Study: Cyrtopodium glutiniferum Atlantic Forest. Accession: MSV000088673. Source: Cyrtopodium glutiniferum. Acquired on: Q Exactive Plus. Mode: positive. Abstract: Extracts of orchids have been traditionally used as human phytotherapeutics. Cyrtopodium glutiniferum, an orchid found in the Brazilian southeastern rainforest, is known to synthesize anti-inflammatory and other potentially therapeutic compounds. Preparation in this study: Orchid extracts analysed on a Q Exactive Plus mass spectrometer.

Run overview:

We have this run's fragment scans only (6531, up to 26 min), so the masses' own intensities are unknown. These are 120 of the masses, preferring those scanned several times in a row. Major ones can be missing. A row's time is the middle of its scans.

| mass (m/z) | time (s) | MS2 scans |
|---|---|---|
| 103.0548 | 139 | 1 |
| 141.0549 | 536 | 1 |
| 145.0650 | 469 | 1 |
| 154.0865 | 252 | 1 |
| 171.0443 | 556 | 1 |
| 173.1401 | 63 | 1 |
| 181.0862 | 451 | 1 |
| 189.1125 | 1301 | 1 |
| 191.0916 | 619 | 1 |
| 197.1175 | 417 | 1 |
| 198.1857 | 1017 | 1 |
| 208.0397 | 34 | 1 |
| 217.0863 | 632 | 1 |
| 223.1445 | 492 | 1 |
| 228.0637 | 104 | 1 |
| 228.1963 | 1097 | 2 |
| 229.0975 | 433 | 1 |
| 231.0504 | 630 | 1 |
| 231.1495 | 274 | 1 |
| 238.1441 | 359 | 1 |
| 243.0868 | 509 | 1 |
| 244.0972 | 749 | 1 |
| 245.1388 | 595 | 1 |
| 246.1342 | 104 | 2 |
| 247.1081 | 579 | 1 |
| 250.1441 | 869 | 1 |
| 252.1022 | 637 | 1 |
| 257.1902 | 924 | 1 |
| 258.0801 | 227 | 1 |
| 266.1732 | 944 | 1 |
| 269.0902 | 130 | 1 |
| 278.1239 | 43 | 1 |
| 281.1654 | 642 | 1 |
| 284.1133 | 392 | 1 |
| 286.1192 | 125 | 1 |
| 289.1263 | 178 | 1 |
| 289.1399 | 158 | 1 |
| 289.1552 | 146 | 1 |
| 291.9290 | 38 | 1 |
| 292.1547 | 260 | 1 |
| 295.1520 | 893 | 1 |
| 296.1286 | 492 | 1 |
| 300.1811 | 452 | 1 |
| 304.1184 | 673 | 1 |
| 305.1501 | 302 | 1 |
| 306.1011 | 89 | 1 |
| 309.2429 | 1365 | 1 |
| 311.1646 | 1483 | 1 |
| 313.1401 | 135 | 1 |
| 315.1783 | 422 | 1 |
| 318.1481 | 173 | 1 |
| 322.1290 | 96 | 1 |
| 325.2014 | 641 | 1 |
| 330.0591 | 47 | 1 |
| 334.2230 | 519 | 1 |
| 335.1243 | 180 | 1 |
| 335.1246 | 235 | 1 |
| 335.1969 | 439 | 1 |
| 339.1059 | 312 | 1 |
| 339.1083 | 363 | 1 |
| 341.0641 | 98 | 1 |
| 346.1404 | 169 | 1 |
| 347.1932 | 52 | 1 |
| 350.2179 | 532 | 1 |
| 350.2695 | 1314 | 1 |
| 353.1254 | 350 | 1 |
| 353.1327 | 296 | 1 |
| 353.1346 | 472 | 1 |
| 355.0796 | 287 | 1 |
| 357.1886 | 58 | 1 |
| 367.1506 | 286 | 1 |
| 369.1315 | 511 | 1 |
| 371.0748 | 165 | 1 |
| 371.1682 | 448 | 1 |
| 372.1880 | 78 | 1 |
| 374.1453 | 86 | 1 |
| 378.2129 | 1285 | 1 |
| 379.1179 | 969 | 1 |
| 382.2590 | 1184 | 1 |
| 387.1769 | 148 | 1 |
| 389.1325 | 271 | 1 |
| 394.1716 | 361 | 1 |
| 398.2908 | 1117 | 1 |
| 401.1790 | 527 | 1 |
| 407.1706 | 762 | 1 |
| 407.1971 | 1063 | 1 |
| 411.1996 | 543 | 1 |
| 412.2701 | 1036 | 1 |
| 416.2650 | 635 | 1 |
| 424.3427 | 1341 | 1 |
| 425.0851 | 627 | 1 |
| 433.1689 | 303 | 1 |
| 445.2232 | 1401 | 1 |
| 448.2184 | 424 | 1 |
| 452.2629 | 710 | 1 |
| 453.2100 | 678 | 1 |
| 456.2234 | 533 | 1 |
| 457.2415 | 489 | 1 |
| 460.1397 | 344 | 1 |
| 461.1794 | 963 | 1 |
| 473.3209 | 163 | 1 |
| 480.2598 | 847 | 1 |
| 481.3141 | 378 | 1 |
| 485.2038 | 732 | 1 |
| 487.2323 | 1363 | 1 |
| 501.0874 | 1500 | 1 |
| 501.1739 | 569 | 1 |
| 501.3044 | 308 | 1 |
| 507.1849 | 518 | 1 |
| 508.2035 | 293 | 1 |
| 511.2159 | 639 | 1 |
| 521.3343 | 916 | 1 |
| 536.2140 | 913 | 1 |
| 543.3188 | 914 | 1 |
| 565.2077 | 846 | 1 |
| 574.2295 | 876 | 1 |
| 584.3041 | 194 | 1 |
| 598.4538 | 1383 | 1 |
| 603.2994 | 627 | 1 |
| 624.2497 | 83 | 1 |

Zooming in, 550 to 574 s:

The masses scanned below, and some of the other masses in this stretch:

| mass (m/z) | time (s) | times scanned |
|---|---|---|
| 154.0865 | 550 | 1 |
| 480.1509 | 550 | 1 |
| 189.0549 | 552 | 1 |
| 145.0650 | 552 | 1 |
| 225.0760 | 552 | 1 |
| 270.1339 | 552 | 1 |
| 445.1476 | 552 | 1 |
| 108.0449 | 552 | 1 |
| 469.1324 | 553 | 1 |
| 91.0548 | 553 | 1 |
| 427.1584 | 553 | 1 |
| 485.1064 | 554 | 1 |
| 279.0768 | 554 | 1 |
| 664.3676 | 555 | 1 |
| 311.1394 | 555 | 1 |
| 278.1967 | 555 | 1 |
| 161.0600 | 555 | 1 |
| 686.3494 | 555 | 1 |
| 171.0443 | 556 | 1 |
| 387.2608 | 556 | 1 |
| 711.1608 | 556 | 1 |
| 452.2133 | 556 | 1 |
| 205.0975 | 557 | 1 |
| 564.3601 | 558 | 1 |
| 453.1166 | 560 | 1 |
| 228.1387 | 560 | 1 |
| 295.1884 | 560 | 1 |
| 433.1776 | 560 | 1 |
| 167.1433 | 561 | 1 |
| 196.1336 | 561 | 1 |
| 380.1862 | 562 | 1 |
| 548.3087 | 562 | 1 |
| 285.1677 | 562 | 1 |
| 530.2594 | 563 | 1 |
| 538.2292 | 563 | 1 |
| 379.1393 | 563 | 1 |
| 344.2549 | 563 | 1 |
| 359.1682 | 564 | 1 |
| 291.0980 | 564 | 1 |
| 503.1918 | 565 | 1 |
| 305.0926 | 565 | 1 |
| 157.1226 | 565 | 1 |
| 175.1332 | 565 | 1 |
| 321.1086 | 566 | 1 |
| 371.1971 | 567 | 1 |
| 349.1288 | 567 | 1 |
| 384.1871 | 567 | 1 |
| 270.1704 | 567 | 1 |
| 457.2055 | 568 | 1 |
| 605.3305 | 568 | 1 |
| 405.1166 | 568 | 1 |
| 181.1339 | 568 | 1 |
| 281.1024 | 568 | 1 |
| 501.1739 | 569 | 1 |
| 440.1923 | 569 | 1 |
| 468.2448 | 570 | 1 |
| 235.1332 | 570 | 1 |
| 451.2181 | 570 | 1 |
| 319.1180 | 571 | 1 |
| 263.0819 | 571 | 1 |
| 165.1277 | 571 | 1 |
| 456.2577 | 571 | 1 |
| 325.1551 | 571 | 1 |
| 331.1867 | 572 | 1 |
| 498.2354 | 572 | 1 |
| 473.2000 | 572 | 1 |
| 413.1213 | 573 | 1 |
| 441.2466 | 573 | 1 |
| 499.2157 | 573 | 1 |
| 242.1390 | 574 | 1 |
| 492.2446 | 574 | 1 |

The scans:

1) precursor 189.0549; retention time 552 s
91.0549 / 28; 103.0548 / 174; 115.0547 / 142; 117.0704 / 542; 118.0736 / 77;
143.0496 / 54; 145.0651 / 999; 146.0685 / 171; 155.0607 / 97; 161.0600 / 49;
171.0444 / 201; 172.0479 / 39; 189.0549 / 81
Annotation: C11H9O3+; most likely C11H8O3 as [M+H]+. No structure assigned. Confidence 0.78.
Possible structures for C11H8O3 [M+H]+ (probability):
  7% 6-Hydroxy-2-naphthoic acid, O=C(O)c1ccc2cc(O)ccc2c1
  5% 3-(furan-2-yl)benzoic acid, O=C(O)c1cccc(-c2ccco2)c1
  88% other
Peak assignments:
  103.0548: C8H7+ (C3H2O3 lost)
  115.0547: C9H7+ (C2H2O3 lost)
  117.0704: C9H9+ (C2O3 lost)
  143.0496: C10H7O+ (CH2O2 lost)
  145.0651: C10H9O+ (CO2 lost)
  161.0600: C10H9O2+ (CO lost)
  171.0444: C11H7O2+ (H2O lost)
  189.0549: C11H9O3+ (precursor)

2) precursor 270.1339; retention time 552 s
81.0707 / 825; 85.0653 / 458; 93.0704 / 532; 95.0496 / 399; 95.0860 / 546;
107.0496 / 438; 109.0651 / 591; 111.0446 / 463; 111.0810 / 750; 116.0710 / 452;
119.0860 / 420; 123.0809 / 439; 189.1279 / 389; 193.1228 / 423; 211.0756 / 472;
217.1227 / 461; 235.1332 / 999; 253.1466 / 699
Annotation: Tentative composition C13H20NO5+. Confidence 0.87.
Peak assignments:
  81.0707: C6H9+
  85.0653: C5H9O+
  93.0704: C7H9+
  95.0496: C6H7O+
  95.0860: C7H11+
  107.0496: C7H7O+
  109.0651: C7H9O+
  111.0446: C6H7O2+
  111.0810: C7H11O+
  119.0860: C9H11+
  123.0809: C8H11O+
  193.1228: C12H17O2+ (CH3NO3 lost)

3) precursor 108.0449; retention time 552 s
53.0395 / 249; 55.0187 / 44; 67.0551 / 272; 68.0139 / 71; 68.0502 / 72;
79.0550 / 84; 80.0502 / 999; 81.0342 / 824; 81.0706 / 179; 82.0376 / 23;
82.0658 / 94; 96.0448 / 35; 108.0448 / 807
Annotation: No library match. Formula candidates: C6H6NO+, score 0.59. Under C6H6NO+: assigned product ions: 81.0342 C5H5O+, 80.0502 C5H6N+, 68.0139 C3H2NO+, 55.0187 C3H3O+, 53.0395 C4H5+. Losses from the precursor: HCN to 81.0342, CO to 80.0502.

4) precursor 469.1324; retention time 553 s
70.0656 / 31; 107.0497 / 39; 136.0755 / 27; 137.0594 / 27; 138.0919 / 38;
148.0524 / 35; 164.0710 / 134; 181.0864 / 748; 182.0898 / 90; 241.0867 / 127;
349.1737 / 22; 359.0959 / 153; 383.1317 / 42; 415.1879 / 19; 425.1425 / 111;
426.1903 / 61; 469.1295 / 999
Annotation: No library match. No confident formula. By mass alone: 138.0919 C8H12NO+, 107.0497 C7H7O+.

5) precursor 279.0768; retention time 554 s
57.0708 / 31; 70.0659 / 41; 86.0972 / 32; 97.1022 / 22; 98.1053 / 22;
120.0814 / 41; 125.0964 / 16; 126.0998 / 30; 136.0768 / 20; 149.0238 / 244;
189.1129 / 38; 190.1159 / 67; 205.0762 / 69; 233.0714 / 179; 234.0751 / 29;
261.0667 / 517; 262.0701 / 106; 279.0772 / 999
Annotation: C16H11N2O3+; most likely C16H10N2O3 as [M+H]+. No structure assigned. Confidence 0.89.
Peak assignments:
  149.0238: C8H5O3+
  205.0762: C14H9N2+ (C2H2O3 lost)
  233.0714: C15H9N2O+ (CH2O2 lost)
  261.0667: C16H9N2O2+ (H2O lost)
  279.0772: C16H11N2O3+ (precursor)

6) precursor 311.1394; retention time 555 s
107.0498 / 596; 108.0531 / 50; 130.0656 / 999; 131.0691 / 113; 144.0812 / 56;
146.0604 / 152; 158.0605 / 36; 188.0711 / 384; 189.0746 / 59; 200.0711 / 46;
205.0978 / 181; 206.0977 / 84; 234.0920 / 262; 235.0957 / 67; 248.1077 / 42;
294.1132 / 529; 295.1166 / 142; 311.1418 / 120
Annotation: Tentatively O=C(O)C(Cc1c[nH]c2ccccc12)NCc1ccc(O)cc1 or a related isomer (C18H18N2O3, [M+H]+). Confidence 0.51.
Possible structures for C18H18N2O3 [M+H]+ (probability):
  28% O=C(O)C(Cc1c[nH]c2ccccc12)NCc1ccc(O)cc1
  4% O=C(O)C(Cc1c[nH]c2ccccc12)NCc1ccccc1O
  68% other
Peak assignments:
  107.0498: C7H7O+
  130.0656: C9H8N+
  144.0812: C10H10N+
  146.0604: C9H8NO+
  188.0711: C11H10NO2+
  200.0711: C12H10NO2+
  205.0978: C11H13N2O2+
  206.0977: C15H12N+
  234.0920: C16H12NO+ (C2H7NO2 lost)
  248.1077: C17H14NO+ (CH5NO2 lost)
  294.1132: C18H16NO3+ (NH3 lost)
  311.1418: C18H19N2O3+ (precursor)

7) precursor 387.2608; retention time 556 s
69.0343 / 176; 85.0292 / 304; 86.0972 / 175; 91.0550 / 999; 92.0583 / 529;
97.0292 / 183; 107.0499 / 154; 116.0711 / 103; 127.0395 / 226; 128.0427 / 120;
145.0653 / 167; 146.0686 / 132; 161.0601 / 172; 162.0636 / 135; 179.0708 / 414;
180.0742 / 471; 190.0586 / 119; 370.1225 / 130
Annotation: C18H35N4O5+; most likely C18H34N4O5 as [M+H]+. No structure assigned. Confidence 0.87. Likely class: Polypeptides. This scan alone may not settle the call.
Possible structures for C18H34N4O5 [M+H]+ (probability):
  4% CCC(C)C(N)C(=O)NC(C)C(=O)NC(C)C(=O)NC(C(=O)O)C(C)CC
  3% CC(C)CC(N)C(=O)NC(C)C(=O)NC(C)C(=O)NC(CC(C)C)C(=O)O (in silico)
  3% CC(C)CC(NC(=O)C(C)NC(=O)C(CC(C)C)NC(=O)C(C)N)C(=O)O
  90% other
Peak assignments:
  69.0343: C4H5O+
  85.0292: C4H5O2+
  86.0972: C5H12N+
  91.0550: C7H7+
  97.0292: C5H5O2+
  107.0499: C7H7O+
  116.0711: C5H10NO2+
  127.0395: C6H7O3+
  145.0653: C10H9O+
  161.0601: C10H9O2+
  179.0708: C10H11O3+

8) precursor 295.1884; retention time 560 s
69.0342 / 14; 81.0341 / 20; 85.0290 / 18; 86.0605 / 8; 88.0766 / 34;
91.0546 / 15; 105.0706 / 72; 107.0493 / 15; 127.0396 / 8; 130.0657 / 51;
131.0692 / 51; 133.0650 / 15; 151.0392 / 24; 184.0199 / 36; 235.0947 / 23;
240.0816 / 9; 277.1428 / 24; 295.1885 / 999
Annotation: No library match. No confident formula. By mass alone: 130.0657 C9H8N+, 91.0546 C7H7+, 88.0766 C4H10NO+, 86.0605 C4H8NO+, 85.0290 C4H5O2+, 81.0341 C5H5O+, 69.0342 C4H5O+.

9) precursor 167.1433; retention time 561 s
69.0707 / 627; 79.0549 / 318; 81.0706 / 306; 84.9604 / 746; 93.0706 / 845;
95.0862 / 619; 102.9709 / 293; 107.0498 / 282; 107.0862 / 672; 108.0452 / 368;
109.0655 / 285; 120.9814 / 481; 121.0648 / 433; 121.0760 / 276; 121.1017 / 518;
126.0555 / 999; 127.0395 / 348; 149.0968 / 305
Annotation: C11H19O+; most likely C11H18O as [M+H]+. No structure assigned.

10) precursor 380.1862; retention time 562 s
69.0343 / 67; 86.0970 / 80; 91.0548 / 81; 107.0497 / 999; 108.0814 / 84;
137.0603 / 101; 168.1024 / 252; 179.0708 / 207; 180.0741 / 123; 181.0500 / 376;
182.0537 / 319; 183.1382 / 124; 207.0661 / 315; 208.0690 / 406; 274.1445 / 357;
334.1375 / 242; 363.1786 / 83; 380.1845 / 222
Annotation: C23H26NO4+; most likely C23H25NO4 as [M+H]+. No structure assigned. This scan alone may not settle the call. Confidence 0.72.
Peak assignments:
  69.0343: C4H5O+
  86.0970: C5H12N+
  91.0548: C7H7+
  107.0497: C7H7O+
  108.0814: C7H10N+
  137.0603: C8H9O2+
  168.1024: C9H14NO2+
  179.0708: C10H11O3+
  181.0500: C9H9O4+
  183.1382: C11H19O2+
  207.0661: C11H11O4+
  274.1445: C16H20NO3+
  380.1845: C23H26NO4+ (precursor)

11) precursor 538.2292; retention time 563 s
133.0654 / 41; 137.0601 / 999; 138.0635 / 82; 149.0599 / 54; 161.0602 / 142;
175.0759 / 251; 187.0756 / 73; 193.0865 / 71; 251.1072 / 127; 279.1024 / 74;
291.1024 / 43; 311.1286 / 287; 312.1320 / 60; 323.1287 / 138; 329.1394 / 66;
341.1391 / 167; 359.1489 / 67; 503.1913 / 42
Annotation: Neutral formula C26H32O11 ([M+NH4]+); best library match Dehydrodiconiferyl alcohol 4-O-beta-D-glucopyranoside, SMILES COc1cc(C2Oc3c(OC)cc(C=CCO)cc3C2CO)ccc1OC1OC(CO)C(O)C(O)C1O. No standard was run, so an isomer is possible. (2-arylbenzofuran flavonoids).
Peak assignments:
  133.0654: C9H9O+
  137.0601: C8H9O2+
  149.0599: C9H9O2+
  161.0602: C10H9O2+
  175.0759: C11H11O2+
  187.0756: C12H11O2+
  193.0865: C11H13O3+
  251.1072: C17H15O2+
  279.1024: C18H15O3+
  291.1024: C19H15O3+
  311.1286: C19H19O4+
  329.1394: C19H21O5+
  341.1391: C20H21O5+

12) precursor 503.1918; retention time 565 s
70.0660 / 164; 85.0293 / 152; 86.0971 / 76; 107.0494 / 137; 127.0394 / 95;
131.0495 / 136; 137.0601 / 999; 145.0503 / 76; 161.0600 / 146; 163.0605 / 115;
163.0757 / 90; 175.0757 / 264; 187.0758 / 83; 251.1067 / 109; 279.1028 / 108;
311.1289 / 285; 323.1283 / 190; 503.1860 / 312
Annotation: Elutes with scan 11, and the two masses fit one molecule, C26H32O11, as [M+NH4]+ there and [M+H-H2O]+ here. The ion is then C26H31O10+.
Peak assignments:
  85.0293: C4H5O2+
  107.0494: C7H7O+
  127.0394: C6H7O3+
  131.0495: C9H7O+
  137.0601: C8H9O2+
  145.0503: C6H9O4+
  161.0600: C10H9O2+
  163.0605: C6H11O5+
  163.0757: C10H11O2+
  175.0757: C11H11O2+
  187.0758: C12H11O2+
  279.1028: C18H15O3+
  311.1289: C19H19O4+

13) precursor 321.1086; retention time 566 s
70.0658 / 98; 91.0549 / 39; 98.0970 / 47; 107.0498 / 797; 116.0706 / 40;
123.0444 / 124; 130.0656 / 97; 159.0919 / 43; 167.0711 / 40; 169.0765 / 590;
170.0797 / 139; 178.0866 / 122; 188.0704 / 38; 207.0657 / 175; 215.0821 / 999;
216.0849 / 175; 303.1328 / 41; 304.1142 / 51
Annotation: C15H17N2O6+; most likely C15H16N2O6 as [M+H]+. No structure assigned. Confidence 0.95.
Possible structures for C15H16N2O6 [M+H]+ (probability):
  14% O=C(O)CC(NC(Cc1c[nH]c2ccccc12)C(=O)O)C(=O)O
  8% O=C(O)CC(O)C(=O)NC(Cc1c[nH]c2ccccc12)C(=O)O (in silico)
  78% other
Peak assignments:
  70.0658: C4H8N+
  98.0970: C6H12N+
  107.0498: C7H7O+
  116.0706: C5H10NO2+
  123.0444: C7H7O2+
  130.0656: C9H8N+
  159.0919: C10H11N2+
  169.0765: C11H9N2+
  178.0866: C10H12NO2+
  207.0657: C11H11O4+
  215.0821: C12H11N2O2+

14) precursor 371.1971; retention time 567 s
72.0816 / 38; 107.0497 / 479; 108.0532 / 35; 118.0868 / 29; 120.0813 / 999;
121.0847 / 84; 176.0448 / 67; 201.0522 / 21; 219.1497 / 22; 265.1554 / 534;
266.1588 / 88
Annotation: C21H27N2O4+; most likely C21H26N2O4 as [M+H]+. No structure assigned. Confidence 1.00. Likely class: Carboxylic acids and derivatives.
Peak assignments:
  107.0497: C7H7O+
  120.0813: C8H10N+
  265.1554: C14H21N2O3+

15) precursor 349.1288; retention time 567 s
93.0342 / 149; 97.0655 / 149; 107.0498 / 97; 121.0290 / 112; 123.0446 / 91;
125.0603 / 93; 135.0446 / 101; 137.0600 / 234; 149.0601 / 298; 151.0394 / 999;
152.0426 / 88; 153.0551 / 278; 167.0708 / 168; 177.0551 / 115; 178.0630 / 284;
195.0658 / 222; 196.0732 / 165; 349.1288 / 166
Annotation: Ion formula C18H21O7+; adduct and structure open. Confidence 1.00.
Peak assignments:
  93.0342: C6H5O+
  97.0655: C6H9O+
  107.0498: C7H7O+
  121.0290: C7H5O2+
  123.0446: C7H7O2+
  125.0603: C7H9O2+
  135.0446: C8H7O2+
  137.0600: C8H9O2+
  149.0601: C9H9O2+
  151.0394: C8H7O3+
  153.0551: C8H9O3+
  167.0708: C9H11O3+
  177.0551: C10H9O3+
  178.0630: C10H10O3+•
  195.0658: C10H11O4+
  196.0732: C10H12O4+•
  349.1288: C18H21O7+ (precursor)

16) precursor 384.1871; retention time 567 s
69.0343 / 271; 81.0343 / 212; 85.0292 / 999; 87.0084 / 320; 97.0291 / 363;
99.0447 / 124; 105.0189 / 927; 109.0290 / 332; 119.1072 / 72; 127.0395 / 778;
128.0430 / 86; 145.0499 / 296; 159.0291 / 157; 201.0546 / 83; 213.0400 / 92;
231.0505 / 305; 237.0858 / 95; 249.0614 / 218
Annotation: C15H30NO10+; most likely C15H26O10 as [M+NH4]+. No structure assigned. Confidence 0.98.
Possible structures for C15H26O10 [M+NH4]+ (probability):
  19% CCCCOCCOC1OC(COC(=O)CC(=O)O)C(O)C(O)C1O (in silico)
  81% other
Peak assignments:
  69.0343: C4H5O+
  81.0343: C5H5O+
  85.0292: C4H5O2+
  87.0084: C3H3O3+
  97.0291: C5H5O2+
  99.0447: C5H7O2+
  105.0189: C3H5O4+
  109.0290: C6H5O2+
  119.1072: C6H15O2+
  127.0395: C6H7O3+
  145.0499: C6H9O4+
  159.0291: C6H7O5+

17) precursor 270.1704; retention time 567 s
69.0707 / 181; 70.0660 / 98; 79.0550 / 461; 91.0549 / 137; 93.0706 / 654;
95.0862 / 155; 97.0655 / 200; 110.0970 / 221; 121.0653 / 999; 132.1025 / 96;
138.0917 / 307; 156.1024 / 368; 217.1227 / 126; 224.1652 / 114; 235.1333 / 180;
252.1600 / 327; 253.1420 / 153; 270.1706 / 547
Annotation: C14H24NO4+; most likely C14H23NO4 as [M+H]+. No structure assigned. Confidence 0.71.
Peak assignments:
  69.0707: C5H9+
  70.0660: C4H8N+
  79.0550: C6H7+
  91.0549: C7H7+
  93.0706: C7H9+
  95.0862: C7H11+
  97.0655: C6H9O+
  110.0970: C7H12N+
  121.0653: C8H9O+
  132.1025: C6H14NO2+
  138.0917: C8H12NO+
  156.1024: C8H14NO2+
  217.1227: C14H17O2+ (2 H2O + NH3 lost)
  224.1652: C13H22NO2+ (CH2O2 lost)
  235.1333: C14H19O3+ (H2O + NH3 lost)
  252.1600: C14H22NO3+ (H2O lost)
  270.1706: C14H24NO4+ (precursor)

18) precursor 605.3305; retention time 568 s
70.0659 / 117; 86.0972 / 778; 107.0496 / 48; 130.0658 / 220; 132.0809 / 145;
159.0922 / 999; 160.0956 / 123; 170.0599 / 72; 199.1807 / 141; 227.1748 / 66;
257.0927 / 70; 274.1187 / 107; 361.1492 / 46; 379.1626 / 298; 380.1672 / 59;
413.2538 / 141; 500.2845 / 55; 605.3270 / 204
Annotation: C29H45N6O8+; most likely C29H44N6O8 as [M+H]+. No structure assigned. Confidence 0.99. Likely class: Polypeptides.
Peak assignments:
  70.0659: C4H8N+
  86.0972: C5H12N+
  107.0496: C7H7O+
  130.0658: C9H8N+
  132.0809: C9H10N+
  159.0922: C10H11N2+
  199.1807: C11H23N2O+
  257.0927: C14H13N2O3+
  274.1187: C12H14N6O2+•
  361.1492: C12H21N6O7+
  379.1626: C17H23N4O6+
  413.2538: C18H33N6O5+
  605.3270: C29H45N6O8+ (precursor)

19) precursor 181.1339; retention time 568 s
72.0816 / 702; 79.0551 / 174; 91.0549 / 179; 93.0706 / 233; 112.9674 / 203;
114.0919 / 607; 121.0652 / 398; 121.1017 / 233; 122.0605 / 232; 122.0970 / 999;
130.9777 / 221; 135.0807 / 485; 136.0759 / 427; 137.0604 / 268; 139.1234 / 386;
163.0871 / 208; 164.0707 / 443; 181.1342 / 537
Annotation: Ion formula C10H17N2O+; adduct and structure open. Confidence 0.99.
Peak assignments:
  72.0816: C4H10N+
  79.0551: C6H7+
  91.0549: C7H7+ (C3H10N2O lost)
  93.0706: C7H9+ (C3H8N2O lost)
  114.0919: C6H12NO+ (C4H5N lost)
  121.0652: C8H9O+ (C2H8N2 lost)
  121.1017: C9H13+ (CH4N2O lost)
  122.0605: C7H8NO+ (C3H9N lost)
  122.0970: C8H12N+ (C2H5NO lost)
  135.0807: C9H11O+ (CH6N2 lost)
  136.0759: C8H10NO+ (C2H7N lost)
  139.1234: C8H15N2+ (C2H2O lost)
  181.1342: C10H17N2O+ (precursor)

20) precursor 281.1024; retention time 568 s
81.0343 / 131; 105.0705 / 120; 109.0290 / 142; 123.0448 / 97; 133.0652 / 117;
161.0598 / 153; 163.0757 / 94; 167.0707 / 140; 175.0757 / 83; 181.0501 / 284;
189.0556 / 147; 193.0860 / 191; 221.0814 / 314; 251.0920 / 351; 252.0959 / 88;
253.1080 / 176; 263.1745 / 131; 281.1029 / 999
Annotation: Ion formula C14H17O6+; adduct and structure open. Confidence 0.99.
Possible structures for C14H16O6 [M+H]+ (probability):
  7% COC(=O)C1=C2COCC2C2=C(COC2)C1C(=O)OC
  5% Zhepeiresinol, COc1cc(C2OCC3C(=O)OCC32)cc(OC)c1O
  88% other
Peak assignments:
  81.0343: C5H5O+
  105.0705: C8H9+
  109.0290: C6H5O2+
  123.0448: C7H7O2+
  133.0652: C9H9O+
  161.0598: C10H9O2+
  163.0757: C10H11O2+
  167.0707: C9H11O3+
  175.0757: C11H11O2+
  181.0501: C9H9O4+
  189.0556: C11H9O3+ (C3H8O3 lost)
  193.0860: C11H13O3+ (C3H4O3 lost)
  221.0814: C12H13O4+ (C2H4O2 lost)
  251.0920: C13H15O5+ (CH2O lost)
  253.1080: C13H17O5+ (CO lost)
  281.1029: C14H17O6+ (precursor)

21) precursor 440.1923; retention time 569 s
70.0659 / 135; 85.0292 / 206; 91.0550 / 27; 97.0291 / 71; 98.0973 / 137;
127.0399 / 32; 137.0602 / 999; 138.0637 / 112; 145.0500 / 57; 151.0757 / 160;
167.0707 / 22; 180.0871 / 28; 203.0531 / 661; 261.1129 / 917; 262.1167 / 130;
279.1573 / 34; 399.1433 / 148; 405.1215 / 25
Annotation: Tentatively COc1cc(CCc2cc(O)cc(OC3OC(CO)C(O)C(O)C3O)c2)ccc1O or a related isomer (C21H26O9, [M+NH4]+). Confidence 0.52. Likely class: Stilbenes.
Peak assignments:
  85.0292: C4H5O2+
  97.0291: C5H5O2+
  137.0602: C8H9O2+
  145.0500: C6H9O4+
  151.0757: C9H11O2+
  261.1129: C15H17O4+

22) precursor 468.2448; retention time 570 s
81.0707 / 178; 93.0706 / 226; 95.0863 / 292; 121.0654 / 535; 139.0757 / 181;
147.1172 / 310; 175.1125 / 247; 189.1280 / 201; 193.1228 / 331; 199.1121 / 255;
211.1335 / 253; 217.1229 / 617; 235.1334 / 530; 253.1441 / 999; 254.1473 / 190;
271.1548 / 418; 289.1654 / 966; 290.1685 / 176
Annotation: C20H38NO11+; most likely C20H34O11 as [M+NH4]+. No structure assigned. Confidence 0.98.
Peak assignments:
  81.0707: C6H9+
  93.0706: C7H9+
  95.0863: C7H11+
  121.0654: C8H9O+
  139.0757: C8H11O2+
  147.1172: C11H15+
  175.1125: C12H15O+
  189.1280: C13H17O+
  193.1228: C12H17O2+
  199.1121: C14H15O+
  211.1335: C12H19O3+
  217.1229: C14H17O2+
  235.1334: C14H19O3+
  253.1441: C14H21O4+
  271.1548: C14H23O5+
  289.1654: C14H25O6+

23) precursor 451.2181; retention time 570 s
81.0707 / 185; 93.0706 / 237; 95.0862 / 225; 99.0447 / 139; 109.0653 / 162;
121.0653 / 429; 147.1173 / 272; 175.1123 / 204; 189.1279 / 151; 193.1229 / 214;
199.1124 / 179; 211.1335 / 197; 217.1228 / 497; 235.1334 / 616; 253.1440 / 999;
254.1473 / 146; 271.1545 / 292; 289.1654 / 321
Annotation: Elutes with scan 22, and together they fit one molecule, C20H34O11, as [M+NH4]+ there and [M+H]+ here. That would make the ion C20H35O11+.
Possible structures for C20H34O11 [M+H]+ (probability):
  24% CC(CC=CCC(C)C(CC(=O)O)OC1OC(CO)C(O)C(O)C1O)C(O)CC(=O)O
  76% other
Peak assignments:
  81.0707: C6H9+
  93.0706: C7H9+
  95.0862: C7H11+
  99.0447: C5H7O2+
  109.0653: C7H9O+
  121.0653: C8H9O+
  147.1173: C11H15+
  175.1123: C12H15O+
  189.1279: C13H17O+
  193.1229: C12H17O2+
  199.1124: C14H15O+
  211.1335: C12H19O3+
  217.1228: C14H17O2+
  235.1334: C14H19O3+
  253.1440: C14H21O4+
  271.1545: C14H23O5+
  289.1654: C14H25O6+

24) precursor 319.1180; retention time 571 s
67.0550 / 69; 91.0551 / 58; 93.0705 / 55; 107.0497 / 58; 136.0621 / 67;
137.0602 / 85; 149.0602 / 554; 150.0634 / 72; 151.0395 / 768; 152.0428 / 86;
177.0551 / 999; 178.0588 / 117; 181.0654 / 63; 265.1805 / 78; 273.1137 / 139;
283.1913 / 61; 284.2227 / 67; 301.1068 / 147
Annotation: C17H19O6+; most likely C17H18O6 as [M+H]+. No structure assigned. Confidence 0.99.
Possible structures for C17H18O6 [M+H]+ (probability):
  11% COc1cc(C(=O)C(CO)c2ccc(O)c(OC)c2)ccc1O
  11% Erone, COc1cc(C(=O)C(CO)Oc2ccccc2OC)ccc1O
  4% COc1ccc(C(=O)C(O)Cc2ccc(O)c(OC)c2)c(O)c1
  74% other
Peak assignments:
  67.0550: C5H7+
  91.0551: C7H7+
  93.0705: C7H9+
  107.0497: C7H7O+
  137.0602: C8H9O2+
  149.0602: C9H9O2+
  151.0395: C8H7O3+
  177.0551: C10H9O3+
  181.0654: C13H9O+
  273.1137: C16H17O4+ (CH2O2 lost)

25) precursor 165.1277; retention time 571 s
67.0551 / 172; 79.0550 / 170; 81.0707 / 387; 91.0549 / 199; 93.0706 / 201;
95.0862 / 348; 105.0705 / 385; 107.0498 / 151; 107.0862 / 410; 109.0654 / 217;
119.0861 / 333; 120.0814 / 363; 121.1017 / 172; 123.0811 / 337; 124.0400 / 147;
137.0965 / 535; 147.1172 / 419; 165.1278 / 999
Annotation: The ion is best explained as C11H17O+.
Peak assignments:
  67.0551: C5H7+ (C6H10O lost)
  79.0550: C6H7+ (C5H10O lost)
  81.0707: C6H9+ (C5H8O lost)
  91.0549: C7H7+ (C4H10O lost)
  93.0706: C7H9+ (C4H8O lost)
  95.0862: C7H11+ (C4H6O lost)
  105.0705: C8H9+ (C3H8O lost)
  107.0498: C7H7O+ (C4H10 lost)
  107.0862: C8H11+ (C3H6O lost)
  109.0654: C7H9O+ (C4H8 lost)
  119.0861: C9H11+ (C2H6O lost)
  121.1017: C9H13+ (C2H4O lost)
  123.0811: C8H11O+ (C3H6 lost)
  137.0965: C9H13O+ (C2H4 lost)
  147.1172: C11H15+ (H2O lost)
  165.1278: C11H17O+ (precursor)

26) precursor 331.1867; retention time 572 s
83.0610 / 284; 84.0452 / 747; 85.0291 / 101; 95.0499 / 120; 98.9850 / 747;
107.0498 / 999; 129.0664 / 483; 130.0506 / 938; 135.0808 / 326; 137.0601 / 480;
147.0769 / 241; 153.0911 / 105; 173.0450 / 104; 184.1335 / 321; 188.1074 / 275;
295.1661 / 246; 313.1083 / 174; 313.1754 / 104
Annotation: C15H27N2O6+; most likely C15H26N2O6 as [M+H]+. No structure assigned. Confidence 0.98. Likely class: Carboxylic acids and derivatives.
Possible structures for C15H26N2O6 [M+H]+ (probability):
  12% NC(=O)CCC(NC(=O)CCCCCCCCC(=O)O)C(=O)O (in silico)
  88% other
Peak assignments:
  83.0610: C4H7N2+
  84.0452: C4H6NO+
  85.0291: C4H5O2+
  95.0499: C6H7O+
  107.0498: C7H7O+
  129.0664: C5H9N2O2+
  130.0506: C5H8NO3+
  135.0808: C9H11O+
  137.0601: C8H9O2+
  147.0769: C5H11N2O3+
  153.0911: C9H13O2+
  173.0450: C7H9O5+
  184.1335: C10H18NO2+
  188.1074: C12H14NO+
  295.1661: C15H23N2O4+ (2 H2O lost)

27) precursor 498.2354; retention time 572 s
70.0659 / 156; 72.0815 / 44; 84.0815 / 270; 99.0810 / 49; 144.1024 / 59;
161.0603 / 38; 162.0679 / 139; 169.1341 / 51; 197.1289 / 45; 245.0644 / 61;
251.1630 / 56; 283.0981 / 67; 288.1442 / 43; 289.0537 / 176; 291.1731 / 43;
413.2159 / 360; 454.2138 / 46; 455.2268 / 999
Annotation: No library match. No confident formula. By mass alone: 169.1341 C9H17N2O+, 144.1024 C7H14NO2+, 84.0815 C5H10N+, 70.0659 C4H8N+.

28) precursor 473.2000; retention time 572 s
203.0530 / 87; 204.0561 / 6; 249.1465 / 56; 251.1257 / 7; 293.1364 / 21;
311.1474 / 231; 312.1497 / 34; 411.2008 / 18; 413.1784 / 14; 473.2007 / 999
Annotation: Comes out with scan 22, and together they fit one molecule, C20H34O11, as [M+NH4]+ there and [M+Na]+ here. So this ion is probably C20H34NaO11+.
Peak assignments:
  203.0530: C6H12NaO6+
  249.1465: C13H22NaO3+
  311.1474: C14H24NaO6+
  411.2008: C19H32NaO8+ (CH2O3 lost)
  473.2007: C20H34NaO11+ (precursor)

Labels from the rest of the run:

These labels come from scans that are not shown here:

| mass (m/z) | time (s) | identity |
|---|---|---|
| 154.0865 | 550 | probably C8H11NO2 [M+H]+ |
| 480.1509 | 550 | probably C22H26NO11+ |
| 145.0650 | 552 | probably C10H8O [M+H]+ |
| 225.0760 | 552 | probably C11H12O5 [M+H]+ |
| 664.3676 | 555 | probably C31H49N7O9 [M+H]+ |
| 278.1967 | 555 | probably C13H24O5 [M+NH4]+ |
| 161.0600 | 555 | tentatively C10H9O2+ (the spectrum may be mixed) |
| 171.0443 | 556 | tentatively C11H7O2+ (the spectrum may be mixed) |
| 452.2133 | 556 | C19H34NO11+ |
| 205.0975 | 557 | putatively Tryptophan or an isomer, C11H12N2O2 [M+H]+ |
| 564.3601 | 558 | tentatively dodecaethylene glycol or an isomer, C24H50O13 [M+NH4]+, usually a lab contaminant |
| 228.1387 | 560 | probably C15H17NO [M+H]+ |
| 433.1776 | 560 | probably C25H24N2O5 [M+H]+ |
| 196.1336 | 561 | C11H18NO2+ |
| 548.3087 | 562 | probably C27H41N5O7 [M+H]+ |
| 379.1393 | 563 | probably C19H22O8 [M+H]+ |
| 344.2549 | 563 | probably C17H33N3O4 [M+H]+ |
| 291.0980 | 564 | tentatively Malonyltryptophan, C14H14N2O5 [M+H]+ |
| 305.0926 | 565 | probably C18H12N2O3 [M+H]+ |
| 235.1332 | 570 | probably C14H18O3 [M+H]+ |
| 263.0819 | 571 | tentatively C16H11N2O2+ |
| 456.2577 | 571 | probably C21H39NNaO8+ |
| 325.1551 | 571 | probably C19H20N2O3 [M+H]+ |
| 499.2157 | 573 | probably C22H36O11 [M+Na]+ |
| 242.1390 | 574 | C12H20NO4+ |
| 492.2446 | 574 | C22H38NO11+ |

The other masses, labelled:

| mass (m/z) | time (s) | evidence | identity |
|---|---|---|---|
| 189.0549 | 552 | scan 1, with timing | probably [M+H-2H2O]+ of the molecule that gives 225.0760 (C11H12O5) |
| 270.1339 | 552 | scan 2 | tentatively C13H20NO5+ |
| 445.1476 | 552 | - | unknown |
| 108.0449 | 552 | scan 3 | unknown |
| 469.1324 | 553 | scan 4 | unknown |
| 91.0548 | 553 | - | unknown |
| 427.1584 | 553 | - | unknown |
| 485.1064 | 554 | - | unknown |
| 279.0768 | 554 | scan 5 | probably C16H10N2O3 [M+H]+ |
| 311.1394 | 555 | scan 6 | tentatively O=C(O)C(Cc1c[nH]c2ccccc12)NCc1ccc(O)cc1 or an isomer, C18H18N2O3 [M+H]+ |
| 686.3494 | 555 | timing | probably [M+Na]+ of the molecule that gives 664.3676 (C31H49N7O9) |
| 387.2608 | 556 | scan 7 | probably C18H34N4O5 [M+H]+ |
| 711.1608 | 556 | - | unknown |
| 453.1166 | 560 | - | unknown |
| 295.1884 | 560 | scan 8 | unknown |
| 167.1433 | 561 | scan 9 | probably C11H18O [M+H]+ |
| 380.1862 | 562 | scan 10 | probably C23H25NO4 [M+H]+ |
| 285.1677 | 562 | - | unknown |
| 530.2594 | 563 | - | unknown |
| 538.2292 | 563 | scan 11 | putatively Dehydrodiconiferyl alcohol 4-O-beta-D-glucopyranoside or an isomer, C26H32O11 [M+NH4]+ |
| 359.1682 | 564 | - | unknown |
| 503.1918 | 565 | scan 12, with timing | probably [M+H-H2O]+ of the molecule that gives 538.2292 (C26H32O11) |
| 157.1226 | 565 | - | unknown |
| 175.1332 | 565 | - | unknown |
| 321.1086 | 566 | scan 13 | probably C15H16N2O6 [M+H]+ |
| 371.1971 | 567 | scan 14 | probably C21H26N2O4 [M+H]+ |
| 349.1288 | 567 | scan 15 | C18H21O7+ |
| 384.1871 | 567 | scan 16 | probably C15H26O10 [M+NH4]+ |
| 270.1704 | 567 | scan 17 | probably C14H23NO4 [M+H]+ |
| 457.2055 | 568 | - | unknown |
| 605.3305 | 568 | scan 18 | probably C29H44N6O8 [M+H]+ |
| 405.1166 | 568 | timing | probably [M+K]+ of the molecule that gives 384.1871 (C15H26O10) |
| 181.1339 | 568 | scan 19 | C10H17N2O+ |
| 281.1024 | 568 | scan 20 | C14H17O6+ |
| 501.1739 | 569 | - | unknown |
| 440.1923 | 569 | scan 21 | tentatively COc1cc(CCc2cc(O)cc(OC3OC(CO)C(O)C(O)C3O)c2)ccc1O or an isomer, C21H26O9 [M+NH4]+ |
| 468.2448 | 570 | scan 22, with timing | probably [M+NH4]+ of the molecule that gives 451.2181 (C20H34O11) |
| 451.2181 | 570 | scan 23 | probably C20H34O11 [M+H]+ |
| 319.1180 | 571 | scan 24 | probably C17H18O6 [M+H]+ |
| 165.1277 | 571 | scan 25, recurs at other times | C11H17O+ (perhaps background, or a peak's tail) |
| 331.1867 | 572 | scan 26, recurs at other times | probably C15H26N2O6 [M+H]+ (perhaps background, or a peak's tail) |
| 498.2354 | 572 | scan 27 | unknown |
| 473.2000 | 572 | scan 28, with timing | probably [M+Na]+ of the molecule that gives 451.2181 (C20H34O11) |
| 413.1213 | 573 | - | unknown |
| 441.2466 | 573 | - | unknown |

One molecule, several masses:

- At 552 s, 2 masses probably come from one molecule, C11H12O5: 225.0760 [M+H]+ and 189.0549 [M+H-2H2O]+.
- At 555 s, 2 masses probably come from one molecule, C31H49N7O9: 664.3676 [M+H]+ and 686.3494 [M+Na]+.
- At 563 s, 2 masses probably come from one molecule, putatively Dehydrodiconiferyl alcohol 4-O-beta-D-glucopyranoside or an isomer (C26H32O11): 538.2292 [M+NH4]+ and 503.1918 [M+H-H2O]+.
- At 567 s, 2 masses probably come from one molecule, C15H26O10: 384.1871 [M+NH4]+ and 405.1166 [M+K]+.
- At 570 s, 3 masses probably come from one molecule, C20H34O11: 451.2181 [M+H]+, 473.2000 [M+Na]+ and 468.2448 [M+NH4]+.